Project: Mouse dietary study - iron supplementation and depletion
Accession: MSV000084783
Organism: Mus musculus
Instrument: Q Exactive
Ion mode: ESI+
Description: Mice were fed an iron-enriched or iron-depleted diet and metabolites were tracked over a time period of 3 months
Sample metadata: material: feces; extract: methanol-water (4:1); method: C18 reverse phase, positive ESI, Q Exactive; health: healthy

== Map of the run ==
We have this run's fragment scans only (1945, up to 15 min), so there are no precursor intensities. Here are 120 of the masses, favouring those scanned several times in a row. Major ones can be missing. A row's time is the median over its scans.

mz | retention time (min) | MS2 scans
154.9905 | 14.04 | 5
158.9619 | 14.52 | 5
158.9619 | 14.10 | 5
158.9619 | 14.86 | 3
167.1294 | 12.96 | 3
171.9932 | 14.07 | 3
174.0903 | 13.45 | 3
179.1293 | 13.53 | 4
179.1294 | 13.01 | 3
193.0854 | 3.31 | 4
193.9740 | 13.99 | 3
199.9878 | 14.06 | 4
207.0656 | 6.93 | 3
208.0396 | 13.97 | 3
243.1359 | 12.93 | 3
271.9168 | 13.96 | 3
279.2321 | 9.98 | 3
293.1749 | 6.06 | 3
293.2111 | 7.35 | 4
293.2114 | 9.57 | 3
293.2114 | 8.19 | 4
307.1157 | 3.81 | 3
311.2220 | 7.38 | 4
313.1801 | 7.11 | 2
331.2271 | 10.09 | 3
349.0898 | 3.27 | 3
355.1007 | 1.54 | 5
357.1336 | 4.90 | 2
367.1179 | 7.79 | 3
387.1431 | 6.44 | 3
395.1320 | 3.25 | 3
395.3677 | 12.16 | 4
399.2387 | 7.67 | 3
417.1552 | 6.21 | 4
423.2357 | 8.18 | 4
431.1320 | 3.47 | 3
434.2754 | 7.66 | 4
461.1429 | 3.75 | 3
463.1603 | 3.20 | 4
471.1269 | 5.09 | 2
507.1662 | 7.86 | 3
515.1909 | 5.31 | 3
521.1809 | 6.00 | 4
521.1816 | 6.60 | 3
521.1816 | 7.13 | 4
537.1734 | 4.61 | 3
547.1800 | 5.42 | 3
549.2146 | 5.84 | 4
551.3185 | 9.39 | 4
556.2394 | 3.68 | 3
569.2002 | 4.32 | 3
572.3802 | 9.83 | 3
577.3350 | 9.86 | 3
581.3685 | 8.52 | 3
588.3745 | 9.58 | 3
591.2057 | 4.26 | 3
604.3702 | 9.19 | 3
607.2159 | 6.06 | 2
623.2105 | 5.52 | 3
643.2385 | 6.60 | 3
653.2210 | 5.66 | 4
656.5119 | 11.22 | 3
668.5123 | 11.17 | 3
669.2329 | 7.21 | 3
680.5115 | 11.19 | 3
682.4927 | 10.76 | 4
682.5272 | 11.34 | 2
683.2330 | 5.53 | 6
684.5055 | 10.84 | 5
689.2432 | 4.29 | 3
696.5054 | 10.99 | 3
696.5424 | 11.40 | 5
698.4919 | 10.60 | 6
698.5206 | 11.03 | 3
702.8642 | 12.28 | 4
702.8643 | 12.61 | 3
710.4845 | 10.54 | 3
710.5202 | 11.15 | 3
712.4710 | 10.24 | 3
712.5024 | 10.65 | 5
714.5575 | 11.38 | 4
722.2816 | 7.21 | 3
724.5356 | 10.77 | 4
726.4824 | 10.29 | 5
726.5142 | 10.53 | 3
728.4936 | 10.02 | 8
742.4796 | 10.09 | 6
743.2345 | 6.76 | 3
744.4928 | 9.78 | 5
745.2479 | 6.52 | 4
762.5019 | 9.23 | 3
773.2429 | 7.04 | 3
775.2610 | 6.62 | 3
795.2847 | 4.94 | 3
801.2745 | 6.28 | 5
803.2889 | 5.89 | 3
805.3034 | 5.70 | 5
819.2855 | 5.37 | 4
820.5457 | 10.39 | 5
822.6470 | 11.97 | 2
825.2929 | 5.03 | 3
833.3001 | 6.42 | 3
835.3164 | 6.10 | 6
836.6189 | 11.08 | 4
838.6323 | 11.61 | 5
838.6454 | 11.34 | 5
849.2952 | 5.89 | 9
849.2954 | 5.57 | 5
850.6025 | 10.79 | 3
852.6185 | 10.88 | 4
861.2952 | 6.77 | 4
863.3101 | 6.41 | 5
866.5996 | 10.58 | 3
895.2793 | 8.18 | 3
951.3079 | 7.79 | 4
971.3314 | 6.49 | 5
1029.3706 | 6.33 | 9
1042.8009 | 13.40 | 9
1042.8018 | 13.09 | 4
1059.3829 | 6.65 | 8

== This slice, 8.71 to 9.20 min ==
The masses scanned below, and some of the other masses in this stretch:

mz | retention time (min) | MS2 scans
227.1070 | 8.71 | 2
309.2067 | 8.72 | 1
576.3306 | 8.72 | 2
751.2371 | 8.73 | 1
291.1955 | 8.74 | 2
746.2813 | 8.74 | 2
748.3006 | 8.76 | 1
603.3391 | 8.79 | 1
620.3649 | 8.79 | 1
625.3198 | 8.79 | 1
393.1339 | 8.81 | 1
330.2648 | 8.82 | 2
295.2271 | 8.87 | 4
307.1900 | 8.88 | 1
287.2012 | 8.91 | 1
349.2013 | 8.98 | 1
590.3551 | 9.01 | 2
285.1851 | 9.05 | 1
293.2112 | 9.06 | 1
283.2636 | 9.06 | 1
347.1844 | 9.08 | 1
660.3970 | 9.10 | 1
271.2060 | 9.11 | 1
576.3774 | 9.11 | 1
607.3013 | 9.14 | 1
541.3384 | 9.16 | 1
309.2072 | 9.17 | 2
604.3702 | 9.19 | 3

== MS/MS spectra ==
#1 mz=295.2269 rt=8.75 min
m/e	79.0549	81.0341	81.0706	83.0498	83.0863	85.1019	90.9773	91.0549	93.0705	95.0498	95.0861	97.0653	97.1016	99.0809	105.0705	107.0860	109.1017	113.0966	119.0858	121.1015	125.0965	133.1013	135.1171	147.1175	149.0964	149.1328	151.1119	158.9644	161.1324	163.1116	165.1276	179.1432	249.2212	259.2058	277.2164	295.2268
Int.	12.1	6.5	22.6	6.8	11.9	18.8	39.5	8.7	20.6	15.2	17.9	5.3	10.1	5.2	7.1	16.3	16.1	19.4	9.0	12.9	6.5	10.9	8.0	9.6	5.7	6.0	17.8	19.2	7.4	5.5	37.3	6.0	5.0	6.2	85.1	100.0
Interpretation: C18H31O3+; most likely C18H30O3 as [M+H]+. No structure assigned. (p = 0.85).
Chance of each structure for C18H30O3 [M+H]+: 8-(5-hexylfuran-2-yl)octanoic acid, CCCCCCc1ccc(CCCCCCCC(=O)O)o1: 0.41; other: 0.59
Peaks: m/z 79.0549 C6H7+; m/z 81.0341 C5H5O+; m/z 81.0706 C6H9+; m/z 83.0498 C5H7O+; m/z 83.0863 C6H11+; m/z 85.1019 C6H13+; m/z 91.0549 C7H7+; m/z 93.0705 C7H9+; m/z 95.0498 C6H7O+; m/z 95.0861 C7H11+; m/z 97.0653 C6H9O+; m/z 97.1016 C7H13+; m/z 99.0809 C6H11O+; m/z 105.0705 C8H9+; m/z 107.0860 C8H11+; m/z 109.1017 C8H13+; m/z 113.0966 C7H13O+; m/z 119.0858 C9H11+; m/z 121.1015 C9H13+; m/z 125.0965 C8H13O+; m/z 133.1013 C10H13+; m/z 135.1171 C10H15+; m/z 147.1175 C11H15+; m/z 149.0964 C10H13O+; m/z 149.1328 C11H17+; m/z 151.1119 C10H15O+; m/z 161.1324 C12H17+; m/z 163.1116 C11H15O+; m/z 165.1276 C11H17O+; m/z 179.1432 C12H19O+; m/z 249.2212 C17H29O+ (CH2O2 lost); m/z 259.2058 C18H27O+ (2 H2O lost); m/z 277.2164 C18H29O2+ (H2O lost); m/z 295.2268 C18H31O3+ (precursor)

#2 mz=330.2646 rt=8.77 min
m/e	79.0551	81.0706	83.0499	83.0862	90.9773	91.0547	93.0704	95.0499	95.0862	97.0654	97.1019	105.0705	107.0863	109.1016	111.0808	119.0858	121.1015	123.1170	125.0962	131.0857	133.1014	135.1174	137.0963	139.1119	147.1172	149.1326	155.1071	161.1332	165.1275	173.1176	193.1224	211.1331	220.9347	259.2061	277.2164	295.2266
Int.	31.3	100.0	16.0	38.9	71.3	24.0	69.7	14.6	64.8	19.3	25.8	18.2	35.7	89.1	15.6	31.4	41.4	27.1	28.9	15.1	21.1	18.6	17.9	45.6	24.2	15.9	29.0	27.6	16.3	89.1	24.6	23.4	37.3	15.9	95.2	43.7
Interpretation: C18H36NO4+; most likely C18H32O4 as [M+NH4]+. No structure assigned. (p = 0.96).
Peaks: m/z 79.0551 C6H7+; m/z 81.0706 C6H9+; m/z 83.0499 C5H7O+; m/z 83.0862 C6H11+; m/z 91.0547 C7H7+; m/z 93.0704 C7H9+; m/z 95.0499 C6H7O+; m/z 95.0862 C7H11+; m/z 97.0654 C6H9O+; m/z 97.1019 C7H13+; m/z 105.0705 C8H9+; m/z 107.0863 C8H11+; m/z 109.1016 C8H13+; m/z 111.0808 C7H11O+; m/z 119.0858 C9H11+; m/z 121.1015 C9H13+; m/z 123.1170 C9H15+; m/z 125.0962 C8H13O+; m/z 131.0857 C10H11+; m/z 133.1014 C10H13+; m/z 135.1174 C10H15+; m/z 137.0963 C9H13O+; m/z 139.1119 C9H15O+; m/z 147.1172 C11H15+; m/z 149.1326 C11H17+; m/z 155.1071 C9H15O2+; m/z 161.1332 C12H17+; m/z 165.1275 C11H17O+; m/z 173.1176 C9H17O3+; m/z 259.2061 C18H27O+; m/z 277.2164 C18H29O2+ (2 H2O + NH3 lost)

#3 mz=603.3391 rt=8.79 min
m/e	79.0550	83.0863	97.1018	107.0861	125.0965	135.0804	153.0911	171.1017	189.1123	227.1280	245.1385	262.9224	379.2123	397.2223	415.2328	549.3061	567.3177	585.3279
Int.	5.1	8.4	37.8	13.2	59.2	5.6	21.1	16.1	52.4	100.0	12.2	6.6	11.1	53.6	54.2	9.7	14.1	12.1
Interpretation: Ion formula probably C30H51O12+.
Peaks: m/z 79.0550 C6H7+; m/z 83.0863 C6H11+; m/z 97.1018 C7H13+; m/z 107.0861 C8H11+; m/z 125.0965 C8H13O+; m/z 135.0804 C9H11O+; m/z 153.0911 C9H13O2+; m/z 171.1017 C9H15O3+; m/z 189.1123 C9H17O4+; m/z 227.1280 C12H19O4+; m/z 245.1385 C12H21O5+; m/z 379.2123 C21H31O6+; m/z 397.2223 C21H33O7+; m/z 415.2328 C21H35O8+; m/z 549.3061 C30H45O9+ (3 H2O lost); m/z 567.3177 C30H47O10+ (2 H2O lost); m/z 585.3279 C30H49O11+ (H2O lost)

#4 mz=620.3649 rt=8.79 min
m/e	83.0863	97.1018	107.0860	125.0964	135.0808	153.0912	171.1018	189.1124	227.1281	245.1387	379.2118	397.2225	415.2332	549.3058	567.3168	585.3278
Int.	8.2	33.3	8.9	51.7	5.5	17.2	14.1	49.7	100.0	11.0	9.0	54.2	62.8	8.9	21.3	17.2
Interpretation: Ion formula probably C30H54NO12+.
Peaks: m/z 83.0863 C6H11+; m/z 97.1018 C7H13+; m/z 107.0860 C8H11+; m/z 125.0964 C8H13O+; m/z 135.0808 C9H11O+; m/z 153.0912 C9H13O2+; m/z 171.1018 C9H15O3+; m/z 189.1124 C9H17O4+; m/z 227.1281 C12H19O4+; m/z 245.1387 C12H21O5+; m/z 397.2225 C21H33O7+; m/z 415.2332 C21H35O8+; m/z 549.3058 C30H45O9+; m/z 567.3168 C30H47O10+ (2 H2O + NH3 lost); m/z 585.3278 C30H49O11+ (H2O + NH3 lost)

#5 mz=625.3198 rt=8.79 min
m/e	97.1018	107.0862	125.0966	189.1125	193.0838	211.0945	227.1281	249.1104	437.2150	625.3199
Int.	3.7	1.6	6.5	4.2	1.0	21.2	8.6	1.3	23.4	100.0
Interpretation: Ion formula probably C30H50NaO12+.
Peaks: m/z 97.1018 C7H13+; m/z 107.0862 C8H11+; m/z 125.0966 C8H13O+; m/z 189.1125 C9H17O4+; m/z 193.0838 C9H14NaO3+; m/z 211.0945 C9H16NaO4+; m/z 227.1281 C12H19O4+; m/z 249.1104 C12H18NaO4+; m/z 437.2150 C21H34NaO8+; m/z 625.3199 C30H50NaO12+ (precursor)

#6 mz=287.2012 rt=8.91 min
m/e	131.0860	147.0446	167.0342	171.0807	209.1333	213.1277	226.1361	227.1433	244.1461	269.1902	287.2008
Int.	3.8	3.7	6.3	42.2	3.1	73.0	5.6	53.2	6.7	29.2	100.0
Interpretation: Ion formula C19H27O2+; adduct and structure open. (p = 1.00). Likely class: Prenol lipids.
Peaks: m/z 131.0860 C10H11+; m/z 147.0446 C9H7O2+; m/z 171.0807 C12H11O+; m/z 209.1333 C16H17+; m/z 213.1277 C15H17O+ (C4H10O lost); m/z 227.1433 C16H19O+ (C3H8O lost); m/z 269.1902 C19H25O+ (H2O lost); m/z 287.2008 C19H27O2+ (precursor)

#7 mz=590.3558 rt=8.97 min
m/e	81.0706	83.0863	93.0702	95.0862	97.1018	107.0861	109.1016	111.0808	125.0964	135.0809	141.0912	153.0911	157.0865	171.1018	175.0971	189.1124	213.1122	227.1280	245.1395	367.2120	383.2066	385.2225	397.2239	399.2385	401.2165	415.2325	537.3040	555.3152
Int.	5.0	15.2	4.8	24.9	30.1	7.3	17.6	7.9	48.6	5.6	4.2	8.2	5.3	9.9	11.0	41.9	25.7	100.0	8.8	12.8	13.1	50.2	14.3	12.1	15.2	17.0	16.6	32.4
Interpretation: Ranked ion formulas (unconfirmed): C29H52NO11+ 0.08. Small ions: 171.1018 C9H15O3+, 157.0865 C8H13O3+, 135.0809 C9H11O+, 125.0964 C8H13O+, 111.0808 C7H11O+, 109.1016 C8H13+, 107.0861 C8H11+, 97.1018 C7H13+, 95.0862 C7H11+, 83.0863 C6H11+.

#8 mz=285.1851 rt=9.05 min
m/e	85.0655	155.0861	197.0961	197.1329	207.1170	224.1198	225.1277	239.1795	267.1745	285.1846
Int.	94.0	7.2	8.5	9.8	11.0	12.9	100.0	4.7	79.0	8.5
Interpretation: Ion formula C19H25O2+; adduct and structure open. (p = 1.00).
Peaks: m/z 85.0655 C5H9O+; m/z 155.0861 C12H11+; m/z 197.0961 C14H13O+ (C5H12O lost); m/z 197.1329 C15H17+ (C4H8O2 lost); m/z 207.1170 C16H15+; m/z 224.1198 C16H16O+•; m/z 225.1277 C16H17O+ (C3H8O lost); m/z 239.1795 C18H23+ (CH2O2 lost); m/z 267.1745 C19H23O+ (H2O lost); m/z 285.1846 C19H25O2+ (precursor)

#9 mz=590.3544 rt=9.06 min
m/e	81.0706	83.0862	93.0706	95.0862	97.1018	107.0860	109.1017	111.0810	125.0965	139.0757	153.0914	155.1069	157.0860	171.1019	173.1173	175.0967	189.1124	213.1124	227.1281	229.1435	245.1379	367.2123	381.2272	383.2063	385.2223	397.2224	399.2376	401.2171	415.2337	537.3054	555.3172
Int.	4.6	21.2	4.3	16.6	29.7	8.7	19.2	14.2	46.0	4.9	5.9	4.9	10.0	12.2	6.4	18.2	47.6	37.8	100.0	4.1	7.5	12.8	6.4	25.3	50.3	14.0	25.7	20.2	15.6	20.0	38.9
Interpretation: Neutral losses: H2O + NH3 to 555.3172. Small ions: 171.1019 C9H15O3+, 157.0860 C8H13O3+, 125.0965 C8H13O+, 111.0810 C7H11O+, 109.1017 C8H13+, 107.0860 C8H11+, 97.1018 C7H13+, 95.0862 C7H11+, 83.0862 C6H11+.

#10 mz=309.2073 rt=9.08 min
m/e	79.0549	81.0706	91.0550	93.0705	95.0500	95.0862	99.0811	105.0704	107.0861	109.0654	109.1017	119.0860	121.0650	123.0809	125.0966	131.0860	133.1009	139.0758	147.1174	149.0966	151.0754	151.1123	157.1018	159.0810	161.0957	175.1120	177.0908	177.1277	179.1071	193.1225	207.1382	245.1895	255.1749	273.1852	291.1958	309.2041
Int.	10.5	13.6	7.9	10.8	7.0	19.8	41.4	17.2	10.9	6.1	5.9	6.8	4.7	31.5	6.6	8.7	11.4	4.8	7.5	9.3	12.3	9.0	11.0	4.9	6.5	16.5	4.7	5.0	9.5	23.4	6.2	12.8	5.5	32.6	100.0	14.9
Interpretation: Tentatively the lipid FA 18:4;O2 (C18H28O4, [M+H]+). (p = 0.65).
Peaks: m/z 79.0549 C6H7+; m/z 81.0706 C6H9+; m/z 91.0550 C7H7+; m/z 93.0705 C7H9+; m/z 95.0500 C6H7O+; m/z 95.0862 C7H11+; m/z 99.0811 C6H11O+; m/z 105.0704 C8H9+; m/z 107.0861 C8H11+; m/z 109.0654 C7H9O+; m/z 109.1017 C8H13+; m/z 119.0860 C9H11+; m/z 121.0650 C8H9O+; m/z 123.0809 C8H11O+; m/z 125.0966 C8H13O+; m/z 131.0860 C10H11+; m/z 133.1009 C10H13+; m/z 139.0758 C8H11O2+; m/z 147.1174 C11H15+; m/z 149.0966 C10H13O+; m/z 151.0754 C9H11O2+; m/z 151.1123 C10H15O+; m/z 157.1018 C12H13+; m/z 159.0810 C11H11O+; m/z 161.0957 C11H13O+; m/z 175.1120 C12H15O+; m/z 177.0908 C11H13O2+; m/z 177.1277 C12H17O+; m/z 179.1071 C11H15O2+; m/z 193.1225 C12H17O2+; m/z 207.1382 C13H19O2+; m/z 255.1749 C18H23O+ (3 H2O lost); m/z 273.1852 C18H25O2+ (2 H2O lost); m/z 291.1958 C18H27O3+ (H2O lost); m/z 309.2041 C18H29O4+ (precursor)

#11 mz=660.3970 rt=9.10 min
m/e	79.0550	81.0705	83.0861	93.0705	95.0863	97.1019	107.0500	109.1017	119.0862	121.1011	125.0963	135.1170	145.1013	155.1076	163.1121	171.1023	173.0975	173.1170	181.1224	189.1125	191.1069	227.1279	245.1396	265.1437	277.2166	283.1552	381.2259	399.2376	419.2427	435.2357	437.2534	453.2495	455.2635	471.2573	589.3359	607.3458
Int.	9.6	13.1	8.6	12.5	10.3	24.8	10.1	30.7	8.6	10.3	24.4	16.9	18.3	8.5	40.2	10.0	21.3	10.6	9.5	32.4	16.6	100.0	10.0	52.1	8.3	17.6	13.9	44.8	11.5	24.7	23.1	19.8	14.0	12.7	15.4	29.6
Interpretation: Ion formula probably C33H58NO12+. (p = 0.56).
Peaks: m/z 79.0550 C6H7+; m/z 81.0705 C6H9+; m/z 83.0861 C6H11+; m/z 93.0705 C7H9+; m/z 95.0863 C7H11+; m/z 97.1019 C7H13+; m/z 107.0500 C7H7O+; m/z 109.1017 C8H13+; m/z 119.0862 C9H11+; m/z 121.1011 C9H13+; m/z 125.0963 C8H13O+; m/z 135.1170 C10H15+; m/z 145.1013 C11H13+; m/z 155.1076 C9H15O2+; m/z 163.1121 C11H15O+; m/z 171.1023 C9H15O3+; m/z 173.0975 C12H13O+; m/z 173.1170 C9H17O3+; m/z 181.1224 C11H17O2+; m/z 189.1125 C9H17O4+; m/z 191.1069 C12H15O2+; m/z 227.1279 C12H19O4+; m/z 245.1396 C12H21O5+; m/z 265.1437 C15H21O4+; m/z 277.2166 C18H29O2+; m/z 283.1552 C15H23O5+; m/z 453.2495 C24H37O8+

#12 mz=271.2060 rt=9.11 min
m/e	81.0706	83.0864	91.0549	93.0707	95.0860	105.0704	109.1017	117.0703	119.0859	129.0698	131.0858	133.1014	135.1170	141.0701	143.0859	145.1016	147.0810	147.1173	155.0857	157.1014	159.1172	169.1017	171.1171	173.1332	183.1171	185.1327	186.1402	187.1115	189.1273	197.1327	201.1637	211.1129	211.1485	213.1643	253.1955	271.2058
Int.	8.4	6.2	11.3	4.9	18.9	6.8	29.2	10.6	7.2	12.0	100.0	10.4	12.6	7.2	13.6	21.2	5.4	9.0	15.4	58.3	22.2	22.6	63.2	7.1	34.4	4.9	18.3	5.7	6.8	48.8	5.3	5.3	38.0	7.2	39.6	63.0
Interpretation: Ion formula C19H27O+; adduct and structure open. (p = 1.00).
Peaks: m/z 81.0706 C6H9+; m/z 83.0864 C6H11+; m/z 91.0549 C7H7+; m/z 93.0707 C7H9+; m/z 95.0860 C7H11+; m/z 105.0704 C8H9+; m/z 109.1017 C8H13+; m/z 117.0703 C9H9+; m/z 119.0859 C9H11+; m/z 129.0698 C10H9+; m/z 131.0858 C10H11+; m/z 133.1014 C10H13+; m/z 135.1170 C10H15+; m/z 141.0701 C11H9+; m/z 143.0859 C11H11+; m/z 145.1016 C11H13+; m/z 147.0810 C10H11O+; m/z 147.1173 C11H15+; m/z 155.0857 C12H11+; m/z 157.1014 C12H13+; m/z 159.1172 C12H15+; m/z 169.1017 C13H13+; m/z 171.1171 C13H15+; m/z 173.1332 C13H17+ (C6H10O lost); m/z 183.1171 C14H15+ (C5H12O lost); m/z 185.1327 C14H17+ (C5H10O lost); m/z 186.1402 C14H18+•; m/z 187.1115 C13H15O+ (C6H12 lost); m/z 189.1273 C13H17O+ (C6H10 lost); m/z 197.1327 C15H17+ (C4H10O lost); m/z 201.1637 C15H21+ (C4H6O lost); m/z 211.1485 C16H19+ (C3H8O lost); m/z 213.1643 C16H21+ (C3H6O lost); m/z 253.1955 C19H25+ (H2O lost); m/z 271.2058 C19H27O+ (precursor)

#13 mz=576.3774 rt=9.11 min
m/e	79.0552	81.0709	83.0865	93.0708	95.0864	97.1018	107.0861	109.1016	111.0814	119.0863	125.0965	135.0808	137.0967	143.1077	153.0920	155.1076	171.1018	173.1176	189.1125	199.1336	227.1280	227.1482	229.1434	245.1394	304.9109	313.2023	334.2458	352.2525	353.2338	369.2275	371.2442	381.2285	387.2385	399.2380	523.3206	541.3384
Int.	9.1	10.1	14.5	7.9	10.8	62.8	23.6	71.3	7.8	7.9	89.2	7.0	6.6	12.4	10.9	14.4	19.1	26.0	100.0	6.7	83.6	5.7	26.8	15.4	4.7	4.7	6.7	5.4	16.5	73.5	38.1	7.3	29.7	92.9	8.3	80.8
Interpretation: Ion formula probably C29H54NO10+.
Peaks: m/z 79.0552 C6H7+; m/z 81.0709 C6H9+; m/z 83.0865 C6H11+; m/z 93.0708 C7H9+; m/z 95.0864 C7H11+; m/z 97.1018 C7H13+; m/z 107.0861 C8H11+; m/z 109.1016 C8H13+; m/z 111.0814 C7H11O+; m/z 119.0863 C9H11+; m/z 125.0965 C8H13O+; m/z 135.0808 C9H11O+; m/z 137.0967 C9H13O+; m/z 143.1077 C8H15O2+; m/z 153.0920 C9H13O2+; m/z 155.1076 C9H15O2+; m/z 171.1018 C9H15O3+; m/z 173.1176 C9H17O3+; m/z 189.1125 C9H17O4+; m/z 199.1336 C11H19O3+; m/z 227.1280 C12H19O4+; m/z 229.1434 C12H21O4+; m/z 245.1394 C12H21O5+; m/z 313.2023 C17H29O5+; m/z 353.2338 C20H33O5+; m/z 369.2275 C20H33O6+; m/z 371.2442 C20H35O6+; m/z 387.2385 C20H35O7+; m/z 399.2380 C21H35O7+; m/z 541.3384 C29H49O9+ (H2O + NH3 lost)

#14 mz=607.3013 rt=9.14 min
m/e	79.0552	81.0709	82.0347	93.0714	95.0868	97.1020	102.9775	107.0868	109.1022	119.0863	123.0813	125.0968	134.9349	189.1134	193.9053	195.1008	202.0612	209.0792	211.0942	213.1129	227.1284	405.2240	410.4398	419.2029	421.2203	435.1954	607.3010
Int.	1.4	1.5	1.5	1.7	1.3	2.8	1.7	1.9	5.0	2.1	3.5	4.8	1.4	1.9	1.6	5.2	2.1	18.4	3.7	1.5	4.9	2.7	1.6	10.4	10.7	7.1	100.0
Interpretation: Small ions: 125.0968 C8H13O+, 123.0813 C8H11O+, 119.0863 C9H11+, 97.1020 C7H13+.

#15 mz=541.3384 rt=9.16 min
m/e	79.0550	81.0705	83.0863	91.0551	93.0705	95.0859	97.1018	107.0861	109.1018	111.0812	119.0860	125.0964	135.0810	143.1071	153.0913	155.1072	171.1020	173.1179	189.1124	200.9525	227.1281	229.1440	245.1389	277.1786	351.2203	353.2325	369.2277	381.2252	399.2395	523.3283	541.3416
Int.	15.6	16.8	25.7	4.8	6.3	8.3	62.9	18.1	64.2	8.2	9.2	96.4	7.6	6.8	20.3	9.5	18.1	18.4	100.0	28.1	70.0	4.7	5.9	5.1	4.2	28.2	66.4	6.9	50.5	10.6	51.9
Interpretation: Ranked ion formulas (unconfirmed): C29H49O9+ 0.88. Under C29H49O9+: fragments: 523.3283 C29H47O8+, 399.2395 C21H35O7+, 369.2277 C20H33O6+, 353.2325 C20H33O5+, 245.1389 C12H21O5+, 229.1440 C12H21O4+, 227.1281 C12H19O4+, 189.1124 C9H17O4+, 173.1179 C9H17O3+, 171.1020 C9H15O3+, 155.1072 C9H15O2+, 153.0913 C9H13O2+, 143.1071 C8H15O2+, 135.0810 C9H11O+, 125.0964 C8H13O+, 119.0860 C9H11+, 111.0812 C7H11O+, 109.1018 C8H13+, 107.0861 C8H11+, 97.1018 C7H13+, 95.0859 C7H11+, 93.0705 C7H9+, 91.0551 C7H7+, 83.0863 C6H11+, 81.0705 C6H9+, 79.0550 C6H7+. Neutral losses: H2O to 523.3283.

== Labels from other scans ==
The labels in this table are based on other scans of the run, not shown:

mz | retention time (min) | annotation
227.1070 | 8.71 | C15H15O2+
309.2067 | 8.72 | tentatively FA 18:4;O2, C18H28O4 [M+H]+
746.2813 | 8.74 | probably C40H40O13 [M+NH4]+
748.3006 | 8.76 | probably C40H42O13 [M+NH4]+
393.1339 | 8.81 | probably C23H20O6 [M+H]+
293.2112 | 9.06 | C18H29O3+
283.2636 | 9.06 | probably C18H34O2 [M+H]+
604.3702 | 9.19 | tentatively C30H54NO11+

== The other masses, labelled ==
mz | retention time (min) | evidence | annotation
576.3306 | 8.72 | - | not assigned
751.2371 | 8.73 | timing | probably [M+Na]+ of the molecule that gives 746.2813 (C40H40O13)
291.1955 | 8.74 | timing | probably [M+H-H2O]+ of the molecule that gives 309.2067 (tentatively FA 18:4;O2)
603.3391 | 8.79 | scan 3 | tentatively C30H51O12+
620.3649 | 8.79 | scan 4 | tentatively C30H54NO12+
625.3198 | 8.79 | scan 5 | tentatively C30H50NaO12+
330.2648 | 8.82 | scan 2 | probably C18H32O4 [M+NH4]+
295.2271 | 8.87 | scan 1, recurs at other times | probably C18H30O3 [M+H]+ (perhaps background, or a peak's tail)
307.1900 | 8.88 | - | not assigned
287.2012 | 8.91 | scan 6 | C19H27O2+
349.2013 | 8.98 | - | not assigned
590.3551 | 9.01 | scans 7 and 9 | not assigned
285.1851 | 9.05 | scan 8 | C19H25O2+
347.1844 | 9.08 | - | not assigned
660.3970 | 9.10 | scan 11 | tentatively C33H58NO12+
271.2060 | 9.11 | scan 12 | C19H27O+
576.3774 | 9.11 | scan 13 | tentatively C29H54NO10+
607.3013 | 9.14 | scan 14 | not assigned
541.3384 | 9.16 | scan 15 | not assigned
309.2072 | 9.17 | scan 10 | tentatively FA 18:4;O2, C18H28O4 [M+H]+

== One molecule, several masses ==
- At 8.72 min, 2 masses probably come from one molecule, tentatively FA 18:4;O2 (C18H28O4): 309.2067 [M+H]+ and 291.1955 [M+H-H2O]+.
- At 8.74 min, 2 masses probably come from one molecule, C40H40O13: 746.2813 [M+NH4]+ and 751.2371 [M+Na]+.